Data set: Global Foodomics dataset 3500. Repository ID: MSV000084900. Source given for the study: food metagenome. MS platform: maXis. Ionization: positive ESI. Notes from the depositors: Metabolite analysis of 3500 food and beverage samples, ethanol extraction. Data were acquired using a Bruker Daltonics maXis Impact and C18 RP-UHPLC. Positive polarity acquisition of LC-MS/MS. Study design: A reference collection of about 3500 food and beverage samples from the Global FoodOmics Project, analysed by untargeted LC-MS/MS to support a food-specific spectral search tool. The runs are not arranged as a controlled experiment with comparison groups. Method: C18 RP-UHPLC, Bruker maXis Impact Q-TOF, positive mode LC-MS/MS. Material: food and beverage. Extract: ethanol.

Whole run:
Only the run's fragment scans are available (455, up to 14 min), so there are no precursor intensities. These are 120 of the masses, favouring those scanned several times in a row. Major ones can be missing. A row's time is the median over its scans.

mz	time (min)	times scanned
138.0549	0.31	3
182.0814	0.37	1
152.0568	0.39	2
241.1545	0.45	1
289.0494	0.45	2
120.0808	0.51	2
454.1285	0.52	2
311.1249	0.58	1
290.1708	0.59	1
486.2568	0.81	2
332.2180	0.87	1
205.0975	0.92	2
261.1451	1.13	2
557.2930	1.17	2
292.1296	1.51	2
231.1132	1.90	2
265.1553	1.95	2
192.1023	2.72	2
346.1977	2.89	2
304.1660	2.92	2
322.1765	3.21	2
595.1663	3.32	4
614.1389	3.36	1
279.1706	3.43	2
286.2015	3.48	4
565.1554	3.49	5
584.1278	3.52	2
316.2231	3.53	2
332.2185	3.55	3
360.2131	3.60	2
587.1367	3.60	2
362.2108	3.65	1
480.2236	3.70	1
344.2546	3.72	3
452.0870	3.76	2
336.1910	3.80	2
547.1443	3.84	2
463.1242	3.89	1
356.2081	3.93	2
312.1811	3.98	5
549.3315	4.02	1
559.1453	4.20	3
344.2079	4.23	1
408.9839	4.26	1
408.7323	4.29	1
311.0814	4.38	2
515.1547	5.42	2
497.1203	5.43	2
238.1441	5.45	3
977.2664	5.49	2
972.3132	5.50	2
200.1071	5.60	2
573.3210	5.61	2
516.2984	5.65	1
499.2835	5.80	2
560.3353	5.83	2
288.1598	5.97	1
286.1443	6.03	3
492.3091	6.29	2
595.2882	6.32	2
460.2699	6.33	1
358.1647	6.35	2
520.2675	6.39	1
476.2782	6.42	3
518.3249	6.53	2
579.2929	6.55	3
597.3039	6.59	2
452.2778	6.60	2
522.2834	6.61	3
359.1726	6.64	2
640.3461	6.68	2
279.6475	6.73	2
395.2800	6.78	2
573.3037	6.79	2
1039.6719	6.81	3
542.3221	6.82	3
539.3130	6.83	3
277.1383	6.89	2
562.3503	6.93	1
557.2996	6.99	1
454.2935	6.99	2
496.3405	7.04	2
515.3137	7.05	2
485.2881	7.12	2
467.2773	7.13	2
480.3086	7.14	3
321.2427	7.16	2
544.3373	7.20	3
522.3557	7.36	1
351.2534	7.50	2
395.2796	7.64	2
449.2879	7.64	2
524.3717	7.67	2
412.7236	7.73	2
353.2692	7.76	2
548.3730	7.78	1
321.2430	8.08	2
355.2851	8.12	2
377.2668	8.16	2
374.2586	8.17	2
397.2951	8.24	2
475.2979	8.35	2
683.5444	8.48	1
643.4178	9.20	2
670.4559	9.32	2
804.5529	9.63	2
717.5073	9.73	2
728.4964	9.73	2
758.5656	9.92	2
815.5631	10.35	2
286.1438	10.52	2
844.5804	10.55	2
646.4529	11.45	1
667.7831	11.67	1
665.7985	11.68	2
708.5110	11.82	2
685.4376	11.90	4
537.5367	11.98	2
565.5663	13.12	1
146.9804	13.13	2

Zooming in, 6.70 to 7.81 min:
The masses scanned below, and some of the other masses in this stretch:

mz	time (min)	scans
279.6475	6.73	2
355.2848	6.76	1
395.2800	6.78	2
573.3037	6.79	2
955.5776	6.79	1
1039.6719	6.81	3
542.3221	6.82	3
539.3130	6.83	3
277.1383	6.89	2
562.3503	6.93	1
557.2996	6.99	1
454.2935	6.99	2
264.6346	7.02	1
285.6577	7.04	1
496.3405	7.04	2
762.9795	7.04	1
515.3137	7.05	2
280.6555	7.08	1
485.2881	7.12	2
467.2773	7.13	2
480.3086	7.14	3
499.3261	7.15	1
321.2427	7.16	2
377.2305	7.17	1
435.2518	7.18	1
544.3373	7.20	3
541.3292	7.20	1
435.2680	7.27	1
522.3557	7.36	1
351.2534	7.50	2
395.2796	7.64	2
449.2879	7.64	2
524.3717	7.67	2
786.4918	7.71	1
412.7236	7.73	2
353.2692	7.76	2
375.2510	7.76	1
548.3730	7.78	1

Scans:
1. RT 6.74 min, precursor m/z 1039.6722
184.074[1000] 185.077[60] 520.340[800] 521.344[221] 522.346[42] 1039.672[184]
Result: Ion formula probably C52H101N2O14P2+.

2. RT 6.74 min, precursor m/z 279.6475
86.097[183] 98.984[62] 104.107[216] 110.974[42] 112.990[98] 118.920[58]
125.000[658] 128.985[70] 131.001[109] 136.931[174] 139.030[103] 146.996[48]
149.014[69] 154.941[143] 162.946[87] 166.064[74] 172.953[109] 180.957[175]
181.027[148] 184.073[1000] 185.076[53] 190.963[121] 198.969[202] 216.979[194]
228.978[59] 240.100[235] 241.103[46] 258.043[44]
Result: Likely inorganic or metal-containing ion. A better scan would help confirm this.

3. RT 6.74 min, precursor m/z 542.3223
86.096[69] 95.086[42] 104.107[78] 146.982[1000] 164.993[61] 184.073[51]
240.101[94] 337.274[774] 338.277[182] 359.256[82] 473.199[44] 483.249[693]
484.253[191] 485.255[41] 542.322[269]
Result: Likely formula C26H50NO7P ([M+Na]+, ion C26H50NNaO7P+). Class: Glycerophospholipids.
Annotated peaks: 483.249 C23H41NaO7P+ (C3H9N lost); 359.256 C21H36NaO3+ (C5H14NO4P lost); 337.274 C21H37O3+; 164.993 C2H7NaO5P+; 146.982 C2H5NaO4P+; 104.107 C5H14NO+; 95.086 C7H11+; 86.096 C5H12N+

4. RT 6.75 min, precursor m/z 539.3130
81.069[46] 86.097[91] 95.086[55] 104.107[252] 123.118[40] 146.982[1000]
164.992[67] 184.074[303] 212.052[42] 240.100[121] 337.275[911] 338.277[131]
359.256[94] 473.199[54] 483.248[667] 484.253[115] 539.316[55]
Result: Low-mass fragments fit 104.107 C5H14NO+, 95.086 C7H11+, 86.097 C5H12N+. Possible markers: 104.107 (choline).

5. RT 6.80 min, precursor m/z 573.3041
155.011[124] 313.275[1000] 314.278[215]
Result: Probably LPI 16:0, C25H49O12P, as [M+H]+.
Annotated peaks: 313.275 C19H37O3+; 155.011 C3H8O5P+

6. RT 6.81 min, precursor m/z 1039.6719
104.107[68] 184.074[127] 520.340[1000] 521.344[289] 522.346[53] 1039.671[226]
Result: Elutes with scan 3, and the two masses fit one molecule, C26H50NO7P, as [M+Na]+ there and [2M+H]+ here. The ion is then C52H101N2O14P2+.

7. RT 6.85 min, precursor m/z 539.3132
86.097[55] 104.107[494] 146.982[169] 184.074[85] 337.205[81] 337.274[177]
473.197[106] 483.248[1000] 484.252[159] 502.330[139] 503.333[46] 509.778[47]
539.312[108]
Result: Ion formula probably C27H49NaO7P+. This ion alone may not settle the call.
Annotated peaks: 483.248 C23H41NaO7P+ (C4H8 lost); 337.274 C21H37O3+; 146.982 C2H5NaO4P+

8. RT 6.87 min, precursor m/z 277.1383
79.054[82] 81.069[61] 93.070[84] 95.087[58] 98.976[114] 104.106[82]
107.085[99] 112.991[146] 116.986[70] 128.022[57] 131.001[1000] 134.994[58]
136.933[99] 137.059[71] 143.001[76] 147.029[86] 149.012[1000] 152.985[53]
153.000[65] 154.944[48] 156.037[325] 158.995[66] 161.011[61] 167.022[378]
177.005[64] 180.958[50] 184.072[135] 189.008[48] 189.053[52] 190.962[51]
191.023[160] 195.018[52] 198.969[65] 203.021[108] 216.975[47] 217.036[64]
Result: Low-mass fragments fit 147.029 C5H7O5+, 107.085 C8H11+, 93.070 C7H9+, 79.054 C6H7+.

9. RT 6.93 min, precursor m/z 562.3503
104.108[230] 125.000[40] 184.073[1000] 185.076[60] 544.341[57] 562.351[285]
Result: Probably PC 20:2, C28H52NO8P, as [M+H]+.
Annotated peaks: 562.351 precursor; 544.341 C28H51NO7P+ (H2O lost); 184.073 C5H15NO4P+; 125.000 C2H6O4P+; 104.108 C5H14NO+

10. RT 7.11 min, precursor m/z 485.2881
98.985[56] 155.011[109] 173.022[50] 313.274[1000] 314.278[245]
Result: LPG 16:0, C22H45O9P, [M+H]+ (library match). (lysophosphatidylglycerol).
Annotated peaks: 313.274 C19H37O3+ (C3H9O6P lost); 173.022 C3H10O6P+; 155.011 C3H8O5P+

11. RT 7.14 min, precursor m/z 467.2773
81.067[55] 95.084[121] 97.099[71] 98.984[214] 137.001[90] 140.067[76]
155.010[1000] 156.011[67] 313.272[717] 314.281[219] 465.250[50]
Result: Elutes with scan 10, and together they fit one molecule, C22H45O9P, as [M+H]+ there and [M+H-H2O]+ here. Tentatively the lipid LPG 16:0 (C22H45O9P, [M+H-H2O]+). This ion alone may not settle the call.
Annotated peaks: 155.010 C3H8O5P+; 98.984 H4O4P+

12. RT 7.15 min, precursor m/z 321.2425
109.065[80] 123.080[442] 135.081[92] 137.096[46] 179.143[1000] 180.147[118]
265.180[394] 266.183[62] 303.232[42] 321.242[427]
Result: Composition C20H33O3+; not identified further.
Annotated peaks: 321.242 precursor; 303.232 C20H31O2+ (H2O lost); 265.180 C16H25O3+ (C4H8 lost); 179.143 C12H19O+ (C8H14O2 lost); 137.096 C9H13O+ (C11H20O2 lost); 135.081 C9H11O+ (C11H22O2 lost); 123.080 C8H11O+ (C12H22O2 lost); 109.065 C7H9O+

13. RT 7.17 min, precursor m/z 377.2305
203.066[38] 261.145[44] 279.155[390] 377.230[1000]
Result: Ion formula probably C20H34NaO5+. This ion alone may not settle the call.

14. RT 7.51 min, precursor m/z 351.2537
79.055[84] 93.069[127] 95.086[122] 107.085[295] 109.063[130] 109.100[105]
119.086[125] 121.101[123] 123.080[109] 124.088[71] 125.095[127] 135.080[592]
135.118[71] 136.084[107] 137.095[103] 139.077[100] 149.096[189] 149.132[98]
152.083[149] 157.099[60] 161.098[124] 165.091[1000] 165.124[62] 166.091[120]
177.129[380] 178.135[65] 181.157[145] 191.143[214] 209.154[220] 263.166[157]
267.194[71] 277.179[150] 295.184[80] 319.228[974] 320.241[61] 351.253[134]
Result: Composition C21H35O4+; not identified further.
Annotated peaks: 351.253 precursor; 319.228 C20H31O3+ (CH4O lost); 209.154 C13H21O2+ (C8H14O2 lost); 191.143 C13H19O+ (C8H16O3 lost); 165.091 C10H13O2+ (C11H22O2 lost); 152.083 C9H12O2+•; 149.132 C11H17+; 149.096 C10H13O+; 135.118 C10H15+; 135.080 C9H11O+; 123.080 C8H11O+; 121.101 C9H13+; 119.086 C9H11+; 107.085 C8H11+; 95.086 C7H11+

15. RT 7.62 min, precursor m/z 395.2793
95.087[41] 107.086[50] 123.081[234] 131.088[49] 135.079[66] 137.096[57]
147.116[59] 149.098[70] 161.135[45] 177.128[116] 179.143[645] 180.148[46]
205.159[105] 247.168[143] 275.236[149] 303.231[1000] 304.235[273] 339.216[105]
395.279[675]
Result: Likely formula C23H38O5 ([M+H]+, ion C23H39O5+).
Structure candidates for C23H38O5 [M+H]+, most likely first: CCCCCc1oc(C=CCCCCCCC(=O)OCC(O)CO)c(C)c1C (in silico) 0.12; none of these 0.88
Annotated peaks: 395.279 precursor; 339.216 C19H31O5+ (C4H8 lost); 303.231 C20H31O2+ (C3H8O3 lost); 275.236 C19H31O+ (C4H8O4 lost); 205.159 C14H21O+ (C9H18O4 lost); 179.143 C12H19O+; 177.128 C12H17O+; 147.116 C11H15+; 137.096 C9H13O+; 123.081 C8H11O+; 107.086 C8H11+

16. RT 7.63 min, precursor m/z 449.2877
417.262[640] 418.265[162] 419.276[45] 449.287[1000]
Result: Ion formula probably C24H42NaO6+.
Annotated peaks: 449.287 precursor; 419.276 C23H40NaO5+ (CH2O lost); 417.262 C23H38NaO5+ (CH4O lost)

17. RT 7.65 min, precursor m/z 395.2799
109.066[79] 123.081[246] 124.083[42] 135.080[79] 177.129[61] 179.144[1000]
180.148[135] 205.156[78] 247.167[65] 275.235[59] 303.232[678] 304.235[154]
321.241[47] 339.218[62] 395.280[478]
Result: Ion formula probably C23H39O5+. This spectrum alone may not be enough to confirm it.
Annotated peaks: 395.280 precursor; 339.218 C19H31O5+ (C4H8 lost); 303.232 C20H31O2+ (C3H8O3 lost); 179.144 C12H19O+; 135.080 C9H11O+; 123.081 C8H11O+

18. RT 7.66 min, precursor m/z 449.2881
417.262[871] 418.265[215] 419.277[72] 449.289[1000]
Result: Ion formula probably C24H42NaO6+.
Annotated peaks: 449.289 precursor; 419.277 C23H40NaO5+ (CH2O lost); 417.262 C23H38NaO5+ (CH4O lost)

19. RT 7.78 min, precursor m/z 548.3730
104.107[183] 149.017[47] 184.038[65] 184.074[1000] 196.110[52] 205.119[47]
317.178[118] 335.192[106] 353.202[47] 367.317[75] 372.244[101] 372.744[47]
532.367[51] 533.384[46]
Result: Lipid: LPC 20:2 (C28H54NO7P, [M+H]+).
Annotated peaks: 196.110 C7H19NO3P+; 184.074 C5H15NO4P+; 184.038 C4H11NO5P+; 104.107 C5H14NO+

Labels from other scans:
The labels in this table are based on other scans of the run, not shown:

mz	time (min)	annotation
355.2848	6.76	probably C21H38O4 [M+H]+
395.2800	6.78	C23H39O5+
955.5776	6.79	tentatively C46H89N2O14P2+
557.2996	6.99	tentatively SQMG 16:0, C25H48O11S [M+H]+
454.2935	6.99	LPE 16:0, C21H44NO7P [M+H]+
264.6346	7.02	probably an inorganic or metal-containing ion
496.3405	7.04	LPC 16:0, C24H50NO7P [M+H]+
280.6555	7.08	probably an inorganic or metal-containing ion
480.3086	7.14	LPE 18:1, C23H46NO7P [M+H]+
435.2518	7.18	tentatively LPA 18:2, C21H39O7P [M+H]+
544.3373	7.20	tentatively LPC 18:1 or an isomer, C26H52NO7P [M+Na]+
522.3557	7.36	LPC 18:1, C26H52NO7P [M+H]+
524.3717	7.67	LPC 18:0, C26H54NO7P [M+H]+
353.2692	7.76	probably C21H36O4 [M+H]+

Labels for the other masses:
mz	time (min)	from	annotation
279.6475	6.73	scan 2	probably an inorganic or metal-containing ion
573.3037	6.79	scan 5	likely LPI 16:0, C25H49O12P [M+H]+
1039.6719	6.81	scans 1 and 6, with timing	probably [2M+H]+ of the molecule that gives 542.3221 (C26H50NO7P)
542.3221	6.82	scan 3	probably C26H50NO7P [M+Na]+
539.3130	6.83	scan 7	tentatively C27H49NaO7P+
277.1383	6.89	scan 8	unknown
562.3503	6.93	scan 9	likely PC 20:2, C28H52NO8P [M+H]+
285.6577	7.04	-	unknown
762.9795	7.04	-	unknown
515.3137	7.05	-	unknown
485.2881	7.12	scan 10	putatively LPG 16:0, C22H45O9P [M+H]+
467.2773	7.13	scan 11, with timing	probably [M+H-H2O]+ of the molecule that gives 485.2881 (putatively LPG 16:0)
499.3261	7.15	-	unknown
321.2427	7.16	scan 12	C20H33O3+
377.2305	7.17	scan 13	tentatively C20H34NaO5+
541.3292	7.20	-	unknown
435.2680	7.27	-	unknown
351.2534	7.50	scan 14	C21H35O4+
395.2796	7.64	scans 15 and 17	probably C23H38O5 [M+H]+
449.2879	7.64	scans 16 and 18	tentatively C24H42NaO6+
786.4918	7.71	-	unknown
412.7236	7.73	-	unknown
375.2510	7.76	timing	probably [M+Na]+ of the molecule that gives 353.2692 (C21H36O4)
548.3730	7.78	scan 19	LPC 20:2, C28H54NO7P [M+H]+

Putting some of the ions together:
- At 6.82 min, 2 masses probably come from one molecule, C26H50NO7P: 542.3221 [M+Na]+ and 1039.6719 [2M+H]+.
- At 7.12 min, 2 masses probably come from one molecule, putatively LPG 16:0 (C22H45O9P): 485.2881 [M+H]+ and 467.2773 [M+H-H2O]+.
- At 7.76 min, 2 masses probably come from one molecule, C21H36O4: 353.2692 [M+H]+ and 375.2510 [M+Na]+.